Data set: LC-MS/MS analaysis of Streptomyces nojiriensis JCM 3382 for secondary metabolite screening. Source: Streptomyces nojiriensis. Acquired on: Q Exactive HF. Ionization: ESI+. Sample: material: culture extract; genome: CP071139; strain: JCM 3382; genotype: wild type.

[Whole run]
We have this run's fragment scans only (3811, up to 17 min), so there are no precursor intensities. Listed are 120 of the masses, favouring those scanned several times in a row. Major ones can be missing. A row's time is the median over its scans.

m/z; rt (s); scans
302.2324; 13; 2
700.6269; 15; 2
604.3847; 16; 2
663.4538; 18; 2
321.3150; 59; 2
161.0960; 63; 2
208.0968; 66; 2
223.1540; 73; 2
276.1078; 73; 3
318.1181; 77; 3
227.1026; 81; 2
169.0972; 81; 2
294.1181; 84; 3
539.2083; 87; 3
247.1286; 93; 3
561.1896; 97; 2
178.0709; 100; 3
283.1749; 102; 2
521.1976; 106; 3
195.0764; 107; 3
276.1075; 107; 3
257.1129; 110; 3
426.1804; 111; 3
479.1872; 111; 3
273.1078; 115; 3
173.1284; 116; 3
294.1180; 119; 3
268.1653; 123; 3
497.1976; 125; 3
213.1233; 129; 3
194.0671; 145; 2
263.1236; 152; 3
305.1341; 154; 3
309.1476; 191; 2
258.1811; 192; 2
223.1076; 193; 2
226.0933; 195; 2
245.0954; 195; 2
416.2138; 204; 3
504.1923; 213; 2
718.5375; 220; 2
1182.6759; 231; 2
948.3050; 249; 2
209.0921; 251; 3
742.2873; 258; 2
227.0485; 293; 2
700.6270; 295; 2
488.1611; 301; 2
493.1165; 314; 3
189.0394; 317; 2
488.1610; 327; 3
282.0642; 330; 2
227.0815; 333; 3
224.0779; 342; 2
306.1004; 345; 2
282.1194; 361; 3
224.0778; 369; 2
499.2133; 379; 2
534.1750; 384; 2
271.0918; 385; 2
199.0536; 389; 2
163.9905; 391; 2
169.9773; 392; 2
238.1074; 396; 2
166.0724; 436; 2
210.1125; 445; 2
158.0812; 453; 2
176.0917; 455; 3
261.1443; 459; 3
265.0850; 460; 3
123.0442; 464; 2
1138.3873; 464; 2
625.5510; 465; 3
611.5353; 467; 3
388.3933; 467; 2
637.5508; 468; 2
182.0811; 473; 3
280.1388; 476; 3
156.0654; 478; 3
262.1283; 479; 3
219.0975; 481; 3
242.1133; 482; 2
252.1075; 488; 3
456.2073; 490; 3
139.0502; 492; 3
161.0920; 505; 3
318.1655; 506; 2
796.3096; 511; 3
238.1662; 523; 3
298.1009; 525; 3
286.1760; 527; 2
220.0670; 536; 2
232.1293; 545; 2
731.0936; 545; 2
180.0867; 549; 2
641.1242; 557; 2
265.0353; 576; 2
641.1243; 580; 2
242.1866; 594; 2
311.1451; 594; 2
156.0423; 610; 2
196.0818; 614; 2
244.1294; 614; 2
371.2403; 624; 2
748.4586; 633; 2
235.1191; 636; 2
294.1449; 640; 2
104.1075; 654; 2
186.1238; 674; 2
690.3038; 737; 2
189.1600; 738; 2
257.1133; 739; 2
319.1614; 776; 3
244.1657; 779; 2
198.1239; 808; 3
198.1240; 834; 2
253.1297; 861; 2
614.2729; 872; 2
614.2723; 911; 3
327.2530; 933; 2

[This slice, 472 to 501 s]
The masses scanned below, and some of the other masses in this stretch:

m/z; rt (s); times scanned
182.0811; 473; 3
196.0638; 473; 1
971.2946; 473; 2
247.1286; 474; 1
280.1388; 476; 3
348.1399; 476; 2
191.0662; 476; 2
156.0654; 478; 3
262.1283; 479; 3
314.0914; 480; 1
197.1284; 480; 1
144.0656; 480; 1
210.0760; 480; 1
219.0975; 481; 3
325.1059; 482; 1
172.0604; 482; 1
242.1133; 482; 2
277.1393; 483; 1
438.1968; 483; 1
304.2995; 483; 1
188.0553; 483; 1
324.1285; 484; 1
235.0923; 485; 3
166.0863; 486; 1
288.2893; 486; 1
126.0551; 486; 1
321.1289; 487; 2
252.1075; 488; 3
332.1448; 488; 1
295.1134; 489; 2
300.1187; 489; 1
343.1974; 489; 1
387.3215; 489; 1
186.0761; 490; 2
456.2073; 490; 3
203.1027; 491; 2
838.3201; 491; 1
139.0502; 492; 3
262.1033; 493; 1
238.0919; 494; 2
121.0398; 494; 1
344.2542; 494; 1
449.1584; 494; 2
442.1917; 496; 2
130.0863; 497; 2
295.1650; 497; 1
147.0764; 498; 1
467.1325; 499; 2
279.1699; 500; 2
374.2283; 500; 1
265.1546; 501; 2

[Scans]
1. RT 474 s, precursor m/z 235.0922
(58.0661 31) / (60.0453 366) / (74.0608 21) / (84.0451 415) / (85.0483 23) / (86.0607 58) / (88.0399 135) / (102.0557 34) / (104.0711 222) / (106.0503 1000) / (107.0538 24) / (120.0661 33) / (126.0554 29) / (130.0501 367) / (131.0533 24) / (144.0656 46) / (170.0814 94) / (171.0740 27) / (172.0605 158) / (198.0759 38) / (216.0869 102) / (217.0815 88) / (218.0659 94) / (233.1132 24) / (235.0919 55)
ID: Likely formula C8H14N2O6 ([M+H]+, ion C8H15N2O6+). Class: Carboxylic acids and derivatives.
Peak formulas, by exact mass: 60.0453 = C2H6NO+; 84.0451 = C4H6NO+; 86.0607 = C4H8NO+; 88.0399 = C3H6NO2+; 104.0711 = C4H10NO2+; 106.0503 = C3H8NO3+; 130.0501 = C5H8NO3+; 144.0656 = C6H10NO3+ (C2H5NO3 lost); 172.0605 = C7H10NO4+ (CH5NO2 lost); 218.0659 = C8H12NO6+ (NH3 lost); 235.0919 = C8H15N2O6+ (precursor)
Ranked candidates for C8H14N2O6 [M+H]+: NC(CCC(=O)NC(CO)C(=O)O)C(=O)O 0.55; other 0.45

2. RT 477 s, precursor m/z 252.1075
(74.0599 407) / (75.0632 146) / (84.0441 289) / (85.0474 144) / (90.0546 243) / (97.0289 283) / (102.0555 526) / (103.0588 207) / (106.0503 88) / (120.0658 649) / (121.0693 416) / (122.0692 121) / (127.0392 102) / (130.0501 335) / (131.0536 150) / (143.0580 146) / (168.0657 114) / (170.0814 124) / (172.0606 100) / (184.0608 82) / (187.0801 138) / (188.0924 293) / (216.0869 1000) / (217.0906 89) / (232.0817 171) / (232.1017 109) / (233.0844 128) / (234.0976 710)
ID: Likely formula C9H17NO7 ([M+H]+, ion C9H18NO7+).
Peak formulas, by exact mass: 74.0599 = C3H8NO+; 84.0441 = C4H6NO+; 90.0546 = C3H8NO2+; 97.0289 = C5H5O2+; 102.0555 = C4H8NO2+; 106.0503 = C3H8NO3+; 120.0658 = C4H10NO3+; 127.0392 = C6H7O3+; 130.0501 = C5H8NO3+; 168.0657 = C8H10NO3+; 170.0814 = C8H12NO3+; 172.0606 = C7H10NO4+; 184.0608 = C8H10NO4+; 188.0924 = C8H14NO4+ (CH2O2 + H2O lost); 216.0869 = C9H14NO5+ (2 H2O lost); 234.0976 = C9H16NO6+ (H2O lost)
Ranked candidates for C9H17NO7 [M+H]+: CC(O)C(NC(=O)CC(O)C(O)CO)C(=O)O (in silico) 0.05; CC(O)C(NC(=O)C(O)C(O)C(C)O)C(=O)O (in silico) 0.05; CC(O)C(NC1OC(CO)C(O)C1O)C(=O)O 0.04; other 0.86

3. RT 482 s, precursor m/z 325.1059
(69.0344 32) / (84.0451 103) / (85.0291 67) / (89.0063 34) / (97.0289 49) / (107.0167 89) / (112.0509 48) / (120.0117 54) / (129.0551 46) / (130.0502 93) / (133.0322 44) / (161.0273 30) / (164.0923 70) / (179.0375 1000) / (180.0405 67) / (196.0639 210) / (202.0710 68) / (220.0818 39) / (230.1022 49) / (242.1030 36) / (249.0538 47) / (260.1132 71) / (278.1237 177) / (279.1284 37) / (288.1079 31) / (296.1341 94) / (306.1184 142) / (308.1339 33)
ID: Ion formula probably C11H21N2O7S+. Class: Carboxylic acids and derivatives.
Peak formulas, by exact mass: 84.0451 = C4H6NO+; 85.0291 = C4H5O2+; 97.0289 = C5H5O2+; 107.0167 = C3H7O2S+; 120.0117 = C3H6NO2S+; 129.0551 = C6H9O3+; 130.0502 = C5H8NO3+; 133.0322 = C5H9O2S+; 164.0923 = C6H14NO4+; 179.0375 = C6H11O4S+; 196.0639 = C6H14NO4S+; 202.0710 = C8H12NO5+; 230.1022 = C10H16NO5+ (CH5NO2S lost); 249.0538 = C8H13N2O5S+ (C3H8O2 lost); 260.1132 = C11H18NO6+ (H3NOS lost); 278.1237 = C11H20NO7+ (HNS lost)

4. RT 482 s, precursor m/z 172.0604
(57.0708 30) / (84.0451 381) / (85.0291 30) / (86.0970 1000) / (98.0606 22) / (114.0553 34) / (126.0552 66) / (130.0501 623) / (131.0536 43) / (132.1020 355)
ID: Ion formula probably C7H10NO4+. Possibly formed in the source. Some main peaks are unassigned, so the spectrum may be mixed.

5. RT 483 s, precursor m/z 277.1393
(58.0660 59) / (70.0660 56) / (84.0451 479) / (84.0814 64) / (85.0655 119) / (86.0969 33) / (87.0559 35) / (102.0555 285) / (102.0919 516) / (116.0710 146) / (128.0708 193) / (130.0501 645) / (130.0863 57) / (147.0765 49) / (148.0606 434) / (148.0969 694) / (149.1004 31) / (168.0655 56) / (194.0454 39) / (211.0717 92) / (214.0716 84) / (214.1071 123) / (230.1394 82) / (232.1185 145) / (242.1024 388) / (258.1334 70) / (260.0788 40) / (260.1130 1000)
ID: Likely formula C11H20N2O6 ([M+H]+, ion C11H21N2O6+). Class: Carboxylic acids and derivatives.
Peak formulas, by exact mass: 58.0660 = C3H8N+; 70.0660 = C4H8N+; 84.0451 = C4H6NO+; 84.0814 = C5H10N+; 85.0655 = C5H9O+; 102.0555 = C4H8NO2+; 102.0919 = C5H12NO+; 116.0710 = C5H10NO2+; 128.0708 = C6H10NO2+; 130.0501 = C5H8NO3+; 130.0863 = C6H12NO2+; 147.0765 = C5H11N2O3+; 148.0606 = C5H10NO4+; 148.0969 = C6H14NO3+; 168.0655 = C8H10NO3+; 211.0717 = C9H11N2O4+; 214.0716 = C9H12NO5+; 214.1071 = C10H16NO4+ (CH5NO2 lost); 232.1185 = C10H18NO5+ (CH3NO lost); 242.1024 = C11H16NO5+ (H2O + NH3 lost); 260.1130 = C11H18NO6+ (NH3 lost)

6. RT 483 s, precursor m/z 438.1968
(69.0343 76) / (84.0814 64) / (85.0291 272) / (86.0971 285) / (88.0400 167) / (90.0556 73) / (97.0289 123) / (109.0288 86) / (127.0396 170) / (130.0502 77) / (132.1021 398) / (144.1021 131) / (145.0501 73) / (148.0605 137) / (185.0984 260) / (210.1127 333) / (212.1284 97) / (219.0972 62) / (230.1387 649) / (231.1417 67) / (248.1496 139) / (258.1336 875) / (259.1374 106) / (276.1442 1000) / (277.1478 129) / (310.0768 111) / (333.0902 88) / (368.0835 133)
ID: Composition C18H32NO11+; not identified further.
Peak formulas, by exact mass: 69.0343 = C4H5O+; 84.0814 = C5H10N+; 85.0291 = C4H5O2+; 86.0971 = C5H12N+; 88.0400 = C3H6NO2+; 90.0556 = C3H8NO2+; 97.0289 = C5H5O2+; 109.0288 = C6H5O2+; 127.0396 = C6H7O3+; 130.0502 = C5H8NO3+; 132.1021 = C6H14NO2+; 144.1021 = C7H14NO2+; 145.0501 = C6H9O4+; 148.0605 = C5H10NO4+; 210.1127 = C11H16NO3+; 212.1284 = C11H18NO3+; 230.1387 = C11H20NO4+; 248.1496 = C11H22NO5+; 258.1336 = C12H20NO5+; 276.1442 = C12H22NO6+
Ranked candidates for C18H33NO12 [M+H-H2O]+: CC(C)CC(NCC1(O)OC(CO)C(OC2OC(CO)C(O)C(O)C2O)C1O)C(=O)O 0.10; CC(C)CC(NCC1(O)OCC(O)C(OC2OC(CO)C(O)C(O)C2O)C1O)C(=O)O 0.04; other 0.86

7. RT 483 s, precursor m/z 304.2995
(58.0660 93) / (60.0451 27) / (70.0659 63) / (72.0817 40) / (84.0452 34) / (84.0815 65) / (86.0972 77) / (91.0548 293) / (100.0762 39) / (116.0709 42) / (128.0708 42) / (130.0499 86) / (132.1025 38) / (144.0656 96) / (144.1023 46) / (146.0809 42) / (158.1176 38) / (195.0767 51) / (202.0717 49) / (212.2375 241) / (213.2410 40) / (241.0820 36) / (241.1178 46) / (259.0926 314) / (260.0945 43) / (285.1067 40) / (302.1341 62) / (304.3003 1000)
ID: Ion formula probably C21H38N+. The call may need more than this one scan.

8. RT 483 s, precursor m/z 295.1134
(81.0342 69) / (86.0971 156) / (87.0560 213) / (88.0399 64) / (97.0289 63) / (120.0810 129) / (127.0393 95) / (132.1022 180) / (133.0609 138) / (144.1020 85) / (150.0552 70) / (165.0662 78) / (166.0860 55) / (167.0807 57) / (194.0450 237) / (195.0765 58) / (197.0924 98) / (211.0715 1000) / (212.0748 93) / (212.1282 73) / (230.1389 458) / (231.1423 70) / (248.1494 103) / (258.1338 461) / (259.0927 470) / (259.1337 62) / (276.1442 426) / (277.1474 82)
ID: Likely formula C10H18N2O8 ([M+H]+, ion C10H19N2O8+).
Peak formulas, by exact mass: 81.0342 = C5H5O+; 86.0971 = C5H12N+; 87.0560 = C3H7N2O+; 88.0399 = C3H6NO2+; 97.0289 = C5H5O2+; 120.0810 = C8H10N+; 127.0393 = C6H7O3+; 132.1022 = C6H14NO2+; 133.0609 = C4H9N2O3+; 144.1020 = C7H14NO2+; 150.0552 = C8H8NO2+; 165.0662 = C8H9N2O2+; 166.0860 = C9H12NO2+; 194.0450 = C9H8NO4+; 195.0765 = C9H11N2O3+; 197.0924 = C9H13N2O3+; 211.0715 = C9H11N2O4+; 259.0927 = C10H15N2O6+ (2 H2O lost)
Ranked candidates for C10H18N2O8 [M+H]+: Fructose-asparagine, NC(=O)CC(NCC(=O)C(O)C(O)C(O)CO)C(=O)O 0.09; NC(=O)CC(N)C(=O)OC(C=O)C(O)C(O)C(O)CO 0.06; NC(=O)CC(NC(C=O)C(O)C(O)C(O)CO)C(=O)O (in silico) 0.05; other 0.80

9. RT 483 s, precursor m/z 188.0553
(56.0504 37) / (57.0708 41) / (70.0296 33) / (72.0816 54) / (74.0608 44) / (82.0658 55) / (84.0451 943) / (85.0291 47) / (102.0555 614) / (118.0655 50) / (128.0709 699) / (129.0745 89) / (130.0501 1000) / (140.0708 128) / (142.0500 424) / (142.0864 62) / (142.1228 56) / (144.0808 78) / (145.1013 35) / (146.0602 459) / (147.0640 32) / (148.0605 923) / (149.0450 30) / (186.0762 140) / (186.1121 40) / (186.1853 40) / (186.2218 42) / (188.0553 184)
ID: Likely formula C7H9NO5 ([M+H]+, ion C7H10NO5+). Class: Carboxylic acids and derivatives.
Peak formulas, by exact mass: 57.0708 = C4H9+; 72.0816 = C4H10N+; 74.0608 = C3H8NO+; 82.0658 = C5H8N+; 84.0451 = C4H6NO+; 85.0291 = C4H5O2+; 102.0555 = C4H8NO2+ (C3H2O3 lost); 130.0501 = C5H8NO3+ (C2H2O2 lost); 142.0500 = C6H8NO3+ (CH2O2 lost); 188.0553 = C7H10NO5+ (precursor)
Ranked candidates: 2-(2-oxoethenylamino)pentanedioic acid, O=C=CNC(CCC(=O)O)C(=O)O as [M+H]+ 0.44; 2-[(2-hydroxyacetyl)amino]pentanedioic acid, O=C(O)CCC(NC(=O)CO)C(=O)O as [M+H-H2O]+ (in silico) 0.03; other 0.53

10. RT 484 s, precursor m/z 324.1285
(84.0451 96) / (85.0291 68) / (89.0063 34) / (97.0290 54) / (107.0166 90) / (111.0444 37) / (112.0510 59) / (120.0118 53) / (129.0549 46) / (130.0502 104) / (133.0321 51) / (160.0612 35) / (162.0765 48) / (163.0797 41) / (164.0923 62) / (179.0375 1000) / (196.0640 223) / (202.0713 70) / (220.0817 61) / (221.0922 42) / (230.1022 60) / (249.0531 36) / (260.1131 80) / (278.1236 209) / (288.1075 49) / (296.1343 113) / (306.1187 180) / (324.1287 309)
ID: Precursor loses H2O to 306.1187, CO to 296.1343, CH2O2 to 278.1236. Low-mass fragments fit 164.0923 C6H14NO4+, 130.0502 C5H8NO3+, 112.0510 C4H6N3O+, 97.0290 C5H5O2+, 85.0291 C4H5O2+, 84.0451 C4H6NO+.

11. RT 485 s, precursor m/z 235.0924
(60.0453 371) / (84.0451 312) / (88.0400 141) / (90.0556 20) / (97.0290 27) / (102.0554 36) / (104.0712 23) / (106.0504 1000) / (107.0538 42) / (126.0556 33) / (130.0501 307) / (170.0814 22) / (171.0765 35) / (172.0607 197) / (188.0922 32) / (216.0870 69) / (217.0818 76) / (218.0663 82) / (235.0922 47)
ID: Likely formula C8H14N2O6 ([M+H]+, ion C8H15N2O6+). Class: Carboxylic acids and derivatives.
Peak formulas, by exact mass: 60.0453 = C2H6NO+; 84.0451 = C4H6NO+; 88.0400 = C3H6NO2+; 106.0504 = C3H8NO3+; 130.0501 = C5H8NO3+; 172.0607 = C7H10NO4+ (CH5NO2 lost); 217.0818 = C8H13N2O5+ (H2O lost); 218.0663 = C8H12NO6+ (NH3 lost); 235.0922 = C8H15N2O6+ (precursor)
Ranked candidates for C8H14N2O6 [M+H]+: NC(CCC(=O)NC(CO)C(=O)O)C(=O)O 0.56; other 0.44

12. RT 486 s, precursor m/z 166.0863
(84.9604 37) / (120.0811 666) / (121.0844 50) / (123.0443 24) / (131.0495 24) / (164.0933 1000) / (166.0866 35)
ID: Likely formula C9H11NO2 ([M+H]+, ion C9H12NO2+). Some main peaks are unassigned, so the spectrum may be mixed.

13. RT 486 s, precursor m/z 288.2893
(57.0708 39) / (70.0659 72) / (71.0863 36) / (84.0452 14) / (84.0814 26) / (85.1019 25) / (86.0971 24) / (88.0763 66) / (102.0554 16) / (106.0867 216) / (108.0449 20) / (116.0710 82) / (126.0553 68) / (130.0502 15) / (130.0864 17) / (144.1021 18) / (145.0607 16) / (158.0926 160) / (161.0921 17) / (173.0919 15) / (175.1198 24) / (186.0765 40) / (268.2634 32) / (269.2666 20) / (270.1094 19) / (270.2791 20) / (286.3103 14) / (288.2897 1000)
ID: Ion formula probably C17H38NO2+.
Peak formulas, by exact mass: 57.0708 = C4H9+; 70.0659 = C4H8N+; 71.0863 = C5H11+; 84.0814 = C5H10N+; 85.1019 = C6H13+; 86.0971 = C5H12N+; 88.0763 = C4H10NO+; 106.0867 = C4H12NO2+; 270.2791 = C17H36NO+ (H2O lost); 288.2897 = C17H38NO2+ (precursor)
Ranked candidates for C17H34O2 [M+NH4]+: Methyl hexadecanoate, CCCCCCCCCCCCCCCC(=O)OC 0.10; FA 17:0, CCCCCCCCCCCCCCCCC(=O)O 0.04; other 0.86

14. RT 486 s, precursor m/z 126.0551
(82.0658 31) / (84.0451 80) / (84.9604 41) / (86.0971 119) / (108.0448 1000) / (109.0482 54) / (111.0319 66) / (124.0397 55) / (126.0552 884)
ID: Composition C6H8NO2+; not identified further.
Peak formulas, by exact mass: 84.0451 = C4H6NO+ (C2H2O lost); 108.0448 = C6H6NO+ (H2O lost); 126.0552 = C6H8NO2+ (precursor)

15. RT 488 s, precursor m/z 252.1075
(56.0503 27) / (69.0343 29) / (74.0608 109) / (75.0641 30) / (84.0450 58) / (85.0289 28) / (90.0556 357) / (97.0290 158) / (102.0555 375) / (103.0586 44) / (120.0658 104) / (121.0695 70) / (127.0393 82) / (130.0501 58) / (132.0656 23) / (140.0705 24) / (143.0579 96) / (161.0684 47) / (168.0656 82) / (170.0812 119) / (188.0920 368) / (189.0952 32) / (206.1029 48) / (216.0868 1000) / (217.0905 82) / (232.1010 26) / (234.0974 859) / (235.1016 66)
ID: Likely formula C9H17NO7 ([M+H]+, ion C9H18NO7+). Class: Carboxylic acids and derivatives.
Peak formulas, by exact mass: 74.0608 = C3H8NO+; 84.0450 = C4H6NO+; 90.0556 = C3H8NO2+; 97.0290 = C5H5O2+; 102.0555 = C4H8NO2+; 120.0658 = C4H10NO3+; 127.0393 = C6H7O3+; 130.0501 = C5H8NO3+; 168.0656 = C8H10NO3+; 170.0812 = C8H12NO3+; 188.0920 = C8H14NO4+ (CH2O2 + H2O lost); 206.1029 = C8H16NO5+ (CH2O2 lost); 216.0868 = C9H14NO5+ (2 H2O lost); 234.0974 = C9H16NO6+ (H2O lost)
Ranked candidates for C9H17NO7 [M+H]+: N-(1-Deoxy-1-fructosyl)alanine, CC(NCC1(O)OC(CO)C(O)C1O)C(=O)O 0.21; N-(1-deoxy-fructopyranos-1-yl)-alanine betaine, CC(NCC1(O)OCC(O)C(O)C1O)C(=O)O 0.16; CC(NC(C=O)C(O)C(O)C(O)CO)C(=O)O 0.14; CC(NCC(=O)C(O)C(O)C(O)CO)C(=O)O 0.04; other 0.45

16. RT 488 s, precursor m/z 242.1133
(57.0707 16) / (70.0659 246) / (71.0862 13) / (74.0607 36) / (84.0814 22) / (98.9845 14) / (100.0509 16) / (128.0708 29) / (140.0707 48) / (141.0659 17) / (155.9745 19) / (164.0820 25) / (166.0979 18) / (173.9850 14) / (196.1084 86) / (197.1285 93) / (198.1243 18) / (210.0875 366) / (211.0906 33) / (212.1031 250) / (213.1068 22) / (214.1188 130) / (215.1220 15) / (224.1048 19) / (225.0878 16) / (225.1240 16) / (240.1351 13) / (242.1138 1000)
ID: Precursor loses CO to 214.1188, CH2O to 212.1031, CH4O to 210.0875, CH2O2 to 196.1084. Low-mass fragments fit 166.0979 C8H12N3O+, 164.0820 C8H10N3O+, 140.0707 C7H10NO2+, 128.0708 C6H10NO2+, 84.0814 C5H10N+, 74.0607 C3H8NO+.

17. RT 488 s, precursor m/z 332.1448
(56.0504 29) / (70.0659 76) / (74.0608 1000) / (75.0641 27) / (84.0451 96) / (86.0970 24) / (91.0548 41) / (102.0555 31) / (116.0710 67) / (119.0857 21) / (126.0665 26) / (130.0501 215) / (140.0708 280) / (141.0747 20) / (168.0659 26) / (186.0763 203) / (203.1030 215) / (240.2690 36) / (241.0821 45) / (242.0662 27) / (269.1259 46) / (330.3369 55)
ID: Likely formula C13H21N3O7 ([M+H]+, ion C13H22N3O7+).
Peak formulas, by exact mass: 70.0659 = C4H8N+; 74.0608 = C3H8NO+; 84.0451 = C4H6NO+; 91.0548 = C7H7+; 116.0710 = C5H10NO2+; 130.0501 = C5H8NO3+; 140.0708 = C7H10NO2+; 186.0763 = C8H12NO4+; 203.1030 = C8H15N2O4+; 241.0821 = C10H13N2O5+ (C3H9NO2 lost)

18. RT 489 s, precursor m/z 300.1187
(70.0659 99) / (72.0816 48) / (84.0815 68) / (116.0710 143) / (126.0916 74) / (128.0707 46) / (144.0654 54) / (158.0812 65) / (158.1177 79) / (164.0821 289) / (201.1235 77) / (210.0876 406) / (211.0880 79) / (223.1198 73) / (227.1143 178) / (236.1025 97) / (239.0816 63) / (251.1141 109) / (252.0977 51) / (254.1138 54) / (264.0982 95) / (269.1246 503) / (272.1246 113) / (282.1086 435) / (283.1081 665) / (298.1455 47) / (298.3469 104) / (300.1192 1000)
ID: Precursor loses H2O to 282.1086, CO to 272.1246, 2 H2O to 264.0982, CH2O2 + H2O to 236.1025. Low-mass fragments fit 164.0821 C8H10N3O+, 158.1177 C8H16NO2+, 128.0707 C6H10NO2+, 126.0916 C7H12NO+, 116.0710 C5H10NO2+, 84.0815 C5H10N+.

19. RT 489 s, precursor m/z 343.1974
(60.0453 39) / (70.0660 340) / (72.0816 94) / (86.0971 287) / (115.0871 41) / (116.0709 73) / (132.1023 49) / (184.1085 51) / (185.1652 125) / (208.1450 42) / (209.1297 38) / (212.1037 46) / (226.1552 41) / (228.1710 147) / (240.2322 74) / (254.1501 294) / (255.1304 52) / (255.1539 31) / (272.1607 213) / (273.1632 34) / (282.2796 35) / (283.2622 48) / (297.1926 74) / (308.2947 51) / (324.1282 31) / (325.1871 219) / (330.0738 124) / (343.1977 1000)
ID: Ion formula probably C15H27N4O5+.
Peak formulas, by exact mass: 60.0453 = C2H6NO+; 70.0660 = C4H8N+; 72.0816 = C4H10N+; 86.0971 = C5H12N+; 115.0871 = C5H11N2O+; 116.0709 = C5H10NO2+; 132.1023 = C6H14NO2+; 184.1085 = C8H14N3O2+; 185.1652 = C10H21N2O+; 208.1450 = C11H18N3O+; 209.1297 = C11H17N2O2+; 212.1037 = C9H14N3O3+; 226.1552 = C11H20N3O2+; 228.1710 = C11H22N3O2+; 254.1501 = C12H20N3O3+ (C3H7NO2 lost); 272.1607 = C12H22N3O4+ (C3H5NO lost); 297.1926 = C14H25N4O3+ (CH2O2 lost); 343.1977 = C15H27N4O5+ (precursor)

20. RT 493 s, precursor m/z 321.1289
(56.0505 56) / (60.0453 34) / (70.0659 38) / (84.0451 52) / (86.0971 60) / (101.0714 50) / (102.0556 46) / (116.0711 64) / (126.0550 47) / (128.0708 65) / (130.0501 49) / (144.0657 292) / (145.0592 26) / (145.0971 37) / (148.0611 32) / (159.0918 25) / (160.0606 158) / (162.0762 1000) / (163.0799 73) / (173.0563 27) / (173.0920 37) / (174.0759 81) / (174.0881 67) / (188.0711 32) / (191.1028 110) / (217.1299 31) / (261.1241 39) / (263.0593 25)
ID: Likely formula C12H20N2O8 ([M+H]+, ion C12H21N2O8+).
Peak formulas, by exact mass: 56.0505 = C3H6N+; 84.0451 = C4H6NO+; 86.0971 = C5H12N+; 101.0714 = C4H9N2O+; 102.0556 = C4H8NO2+; 116.0711 = C5H10NO2+; 126.0550 = C6H8NO2+; 128.0708 = C6H10NO2+; 130.0501 = C5H8NO3+; 144.0657 = C6H10NO3+; 160.0606 = C6H10NO4+; 162.0762 = C6H12NO4+; 174.0759 = C7H12NO4+; 191.1028 = C7H15N2O4+

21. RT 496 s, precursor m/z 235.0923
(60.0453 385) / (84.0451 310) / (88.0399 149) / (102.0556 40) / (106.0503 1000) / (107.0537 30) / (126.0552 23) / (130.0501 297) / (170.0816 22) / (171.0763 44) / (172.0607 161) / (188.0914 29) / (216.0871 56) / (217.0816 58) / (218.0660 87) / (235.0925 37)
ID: Likely formula C8H14N2O6 ([M+H]+, ion C8H15N2O6+). Class: Carboxylic acids and derivatives.
Peak formulas, by exact mass: 60.0453 = C2H6NO+; 84.0451 = C4H6NO+; 88.0399 = C3H6NO2+; 106.0503 = C3H8NO3+; 130.0501 = C5H8NO3+; 171.0763 = C7H11N2O3+ (CH2O2 + H2O lost); 172.0607 = C7H10NO4+ (CH5NO2 lost); 217.0816 = C8H13N2O5+ (H2O lost); 218.0660 = C8H12NO6+ (NH3 lost); 235.0925 = C8H15N2O6+ (precursor)
Ranked candidates for C8H14N2O6 [M+H]+: NC(CCC(=O)NC(CO)C(=O)O)C(=O)O 0.56; other 0.44

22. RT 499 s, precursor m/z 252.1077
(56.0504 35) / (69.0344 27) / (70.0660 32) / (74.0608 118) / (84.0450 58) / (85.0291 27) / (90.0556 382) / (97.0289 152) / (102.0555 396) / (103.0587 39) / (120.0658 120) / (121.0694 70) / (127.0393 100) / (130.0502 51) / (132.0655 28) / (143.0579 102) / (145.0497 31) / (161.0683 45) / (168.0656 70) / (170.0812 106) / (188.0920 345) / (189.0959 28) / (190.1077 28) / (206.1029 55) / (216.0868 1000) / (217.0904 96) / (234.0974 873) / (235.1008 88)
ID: Likely formula C9H17NO7 ([M+H]+, ion C9H18NO7+). Class: Carboxylic acids and derivatives.
Peak formulas, by exact mass: 74.0608 = C3H8NO+; 84.0450 = C4H6NO+; 90.0556 = C3H8NO2+; 97.0289 = C5H5O2+; 102.0555 = C4H8NO2+; 120.0658 = C4H10NO3+; 127.0393 = C6H7O3+; 130.0502 = C5H8NO3+; 168.0656 = C8H10NO3+; 170.0812 = C8H12NO3+; 188.0920 = C8H14NO4+ (CH2O2 + H2O lost); 206.1029 = C8H16NO5+ (CH2O2 lost); 216.0868 = C9H14NO5+ (2 H2O lost); 234.0974 = C9H16NO6+ (H2O lost)
Ranked candidates for C9H17NO7 [M+H]+: N-(1-Deoxy-1-fructosyl)alanine, CC(NCC1(O)OC(CO)C(O)C1O)C(=O)O 0.17; N-(1-deoxy-fructopyranos-1-yl)-alanine betaine, CC(NCC1(O)OCC(O)C(O)C1O)C(=O)O 0.11; CC(NCC(=O)C(O)C(O)C(O)CO)C(=O)O 0.06; CC(NC(C=O)C(O)C(O)C(O)CO)C(=O)O 0.04; CC(NC1(CO)OCC(O)C(O)C1O)C(=O)O 0.04; other 0.58

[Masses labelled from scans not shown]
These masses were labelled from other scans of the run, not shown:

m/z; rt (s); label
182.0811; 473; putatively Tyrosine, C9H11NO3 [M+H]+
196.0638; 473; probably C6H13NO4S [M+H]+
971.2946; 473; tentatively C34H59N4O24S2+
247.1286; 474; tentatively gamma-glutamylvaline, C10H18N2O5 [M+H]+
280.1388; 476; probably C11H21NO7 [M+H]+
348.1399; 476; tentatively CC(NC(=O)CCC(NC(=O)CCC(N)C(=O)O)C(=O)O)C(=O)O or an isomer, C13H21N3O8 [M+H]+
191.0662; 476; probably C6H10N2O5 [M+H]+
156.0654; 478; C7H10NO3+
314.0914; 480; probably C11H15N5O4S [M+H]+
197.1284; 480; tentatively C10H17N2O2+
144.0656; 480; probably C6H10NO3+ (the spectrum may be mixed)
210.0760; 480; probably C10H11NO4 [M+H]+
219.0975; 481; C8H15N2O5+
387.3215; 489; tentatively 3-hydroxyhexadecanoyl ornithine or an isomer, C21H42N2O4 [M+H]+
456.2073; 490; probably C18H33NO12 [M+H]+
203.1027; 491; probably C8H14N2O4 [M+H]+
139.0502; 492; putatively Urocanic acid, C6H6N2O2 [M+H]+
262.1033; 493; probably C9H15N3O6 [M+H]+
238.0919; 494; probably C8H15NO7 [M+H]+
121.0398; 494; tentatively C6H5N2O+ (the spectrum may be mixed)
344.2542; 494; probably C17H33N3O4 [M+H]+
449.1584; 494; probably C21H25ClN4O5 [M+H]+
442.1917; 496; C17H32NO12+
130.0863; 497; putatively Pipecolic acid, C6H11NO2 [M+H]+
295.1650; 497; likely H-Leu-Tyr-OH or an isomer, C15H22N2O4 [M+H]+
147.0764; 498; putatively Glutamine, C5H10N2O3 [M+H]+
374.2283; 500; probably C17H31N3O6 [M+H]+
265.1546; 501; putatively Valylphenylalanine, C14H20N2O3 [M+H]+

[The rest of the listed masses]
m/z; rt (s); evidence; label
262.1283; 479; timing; probably [M+H-H2O]+ of the molecule that gives 280.1388 (C11H21NO7)
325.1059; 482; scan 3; tentatively C11H21N2O7S+
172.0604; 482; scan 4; tentatively C7H10NO4+ (the spectrum may be mixed)
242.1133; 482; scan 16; unknown
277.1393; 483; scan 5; probably C11H20N2O6 [M+H]+
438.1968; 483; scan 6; C18H32NO11+
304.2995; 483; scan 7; tentatively C21H38N+
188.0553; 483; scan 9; probably C7H9NO5 [M+H]+
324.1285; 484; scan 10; unknown
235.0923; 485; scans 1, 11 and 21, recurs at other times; probably C8H14N2O6 [M+H]+ (perhaps background, or a peak's tail)
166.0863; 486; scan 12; probably C9H11NO2 [M+H]+ (the spectrum may be mixed)
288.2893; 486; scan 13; tentatively C17H38NO2+
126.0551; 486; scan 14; C6H8NO2+
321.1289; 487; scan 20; probably C12H20N2O8 [M+H]+
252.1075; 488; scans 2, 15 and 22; probably C9H17NO7 [M+H]+
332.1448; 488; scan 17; probably C13H21N3O7 [M+H]+
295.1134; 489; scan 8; probably C10H18N2O8 [M+H]+
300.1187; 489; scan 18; unknown
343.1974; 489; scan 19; tentatively C15H27N4O5+
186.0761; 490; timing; probably [M+H-NH3]+ of the molecule that gives 203.1027 (C8H14N2O4)
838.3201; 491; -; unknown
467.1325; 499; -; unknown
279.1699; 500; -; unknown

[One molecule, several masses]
- At 476 s, 2 masses probably come from one molecule, C11H21NO7: 280.1388 [M+H]+ and 262.1283 [M+H-H2O]+.
- At 491 s, 2 masses probably come from one molecule, C8H14N2O4: 203.1027 [M+H]+ and 186.0761 [M+H-NH3]+.